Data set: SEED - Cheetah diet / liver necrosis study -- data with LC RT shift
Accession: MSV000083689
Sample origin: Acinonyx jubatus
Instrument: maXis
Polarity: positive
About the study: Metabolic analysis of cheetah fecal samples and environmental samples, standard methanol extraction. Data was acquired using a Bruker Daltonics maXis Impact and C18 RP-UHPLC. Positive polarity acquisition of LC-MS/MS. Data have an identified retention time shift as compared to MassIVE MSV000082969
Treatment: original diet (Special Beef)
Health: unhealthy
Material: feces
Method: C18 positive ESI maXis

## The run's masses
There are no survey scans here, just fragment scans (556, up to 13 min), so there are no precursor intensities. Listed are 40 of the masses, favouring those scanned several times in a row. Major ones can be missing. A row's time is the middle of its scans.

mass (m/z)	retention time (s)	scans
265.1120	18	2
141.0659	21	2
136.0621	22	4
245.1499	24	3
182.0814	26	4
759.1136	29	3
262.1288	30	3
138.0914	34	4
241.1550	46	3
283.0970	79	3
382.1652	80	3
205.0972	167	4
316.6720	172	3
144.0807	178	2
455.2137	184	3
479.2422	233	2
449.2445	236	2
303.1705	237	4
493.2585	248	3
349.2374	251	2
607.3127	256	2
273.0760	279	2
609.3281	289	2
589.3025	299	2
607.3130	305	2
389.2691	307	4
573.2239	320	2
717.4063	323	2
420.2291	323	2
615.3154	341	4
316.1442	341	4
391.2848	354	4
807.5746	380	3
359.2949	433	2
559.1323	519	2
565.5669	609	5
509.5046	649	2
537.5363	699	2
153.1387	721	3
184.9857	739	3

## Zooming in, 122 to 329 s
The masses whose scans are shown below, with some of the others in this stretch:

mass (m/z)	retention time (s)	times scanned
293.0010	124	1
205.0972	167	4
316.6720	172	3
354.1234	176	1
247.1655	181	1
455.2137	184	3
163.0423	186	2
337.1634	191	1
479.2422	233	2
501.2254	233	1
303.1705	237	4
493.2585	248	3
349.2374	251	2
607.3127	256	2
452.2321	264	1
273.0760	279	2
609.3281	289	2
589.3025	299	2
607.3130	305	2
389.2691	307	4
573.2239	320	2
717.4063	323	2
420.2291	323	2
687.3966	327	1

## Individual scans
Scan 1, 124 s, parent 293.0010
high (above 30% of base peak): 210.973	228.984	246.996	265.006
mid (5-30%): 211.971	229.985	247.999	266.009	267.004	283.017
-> Precursor loses CO to 265.006, CH2O2 to 246.996, CH2O2 + H2O to 228.984. Formula candidates: C7H9N4O5S2+ 0.70. If right, neutral C7H8N4O5S2, [M+H]+. If C7H9N4O5S2+: fragments: 265.006 C6H9N4O4S2+, 246.996 C6H7N4O3S2+, 228.984 C6H5N4O2S2+.

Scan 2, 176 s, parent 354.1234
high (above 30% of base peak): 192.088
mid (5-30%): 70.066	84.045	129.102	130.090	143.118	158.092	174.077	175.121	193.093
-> Best ion formula, uncertain: C14H20N5O4S+.
Peaks: 84.045 C4H6NO+; 129.102 C6H13N2O+; 143.118 C7H15N2O+; 158.092 C6H12N3O2+ (loss of C8H8N2O2S); 192.088 C8H10N5O+ (loss of C6H10O3S)

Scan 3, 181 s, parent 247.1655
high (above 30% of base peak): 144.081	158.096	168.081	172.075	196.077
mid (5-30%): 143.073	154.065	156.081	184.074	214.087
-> Ion formula C11H23N2O4+; adduct and structure open. This ion alone may not settle the call. Some main peaks are unassigned, so the spectrum may be mixed.

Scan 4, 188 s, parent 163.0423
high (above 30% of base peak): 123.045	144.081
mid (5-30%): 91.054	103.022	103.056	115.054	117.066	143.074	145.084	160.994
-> Small ions: 117.066 C4H9N2O2+.

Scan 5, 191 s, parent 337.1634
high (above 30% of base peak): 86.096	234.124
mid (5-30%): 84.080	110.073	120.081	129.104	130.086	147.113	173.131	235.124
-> Reads as metal adduct ion.

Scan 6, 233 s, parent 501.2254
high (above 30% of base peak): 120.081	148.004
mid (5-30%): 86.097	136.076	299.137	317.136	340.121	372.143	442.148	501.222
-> Small ions: 136.076 C8H10NO+, 120.081 C8H10N+, 86.097 C5H12N+.

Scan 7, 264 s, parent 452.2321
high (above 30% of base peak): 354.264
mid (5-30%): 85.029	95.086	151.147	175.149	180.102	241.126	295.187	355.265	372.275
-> Precursor loses SO3 to 372.275. Small ions: 95.086 C7H11+, 85.029 C4H5O2+. Formula candidates: C20H38NO8S+ 0.11.

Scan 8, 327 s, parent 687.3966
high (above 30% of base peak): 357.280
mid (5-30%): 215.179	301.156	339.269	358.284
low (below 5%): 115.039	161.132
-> Best ion formula, uncertain: C35H59O13+. Class: Steroids and steroid derivatives.
Peaks: 115.039 C5H7O3+; 161.132 C12H17+; 215.179 C16H23+; 339.269 C24H35O+; 357.280 C24H37O2+

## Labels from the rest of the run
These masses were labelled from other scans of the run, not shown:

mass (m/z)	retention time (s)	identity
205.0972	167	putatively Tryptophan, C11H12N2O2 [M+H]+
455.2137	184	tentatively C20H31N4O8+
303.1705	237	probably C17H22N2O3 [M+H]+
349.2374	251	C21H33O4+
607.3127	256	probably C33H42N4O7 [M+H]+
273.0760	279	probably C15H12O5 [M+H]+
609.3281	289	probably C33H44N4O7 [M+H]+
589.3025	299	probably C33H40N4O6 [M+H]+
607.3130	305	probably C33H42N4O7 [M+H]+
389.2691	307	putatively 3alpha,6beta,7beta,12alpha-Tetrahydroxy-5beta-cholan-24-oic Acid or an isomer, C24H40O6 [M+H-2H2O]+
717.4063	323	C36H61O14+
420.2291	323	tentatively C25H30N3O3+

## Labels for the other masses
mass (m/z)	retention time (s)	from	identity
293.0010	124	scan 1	not assigned
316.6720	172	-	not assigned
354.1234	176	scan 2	tentatively C14H20N5O4S+
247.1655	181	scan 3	probably C11H23N2O4+ (the spectrum may be mixed)
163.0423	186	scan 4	not assigned
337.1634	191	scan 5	probably a metal adduct ion
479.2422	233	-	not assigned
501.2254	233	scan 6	not assigned
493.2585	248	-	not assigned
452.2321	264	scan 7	not assigned
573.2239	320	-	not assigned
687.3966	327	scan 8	tentatively C35H59O13+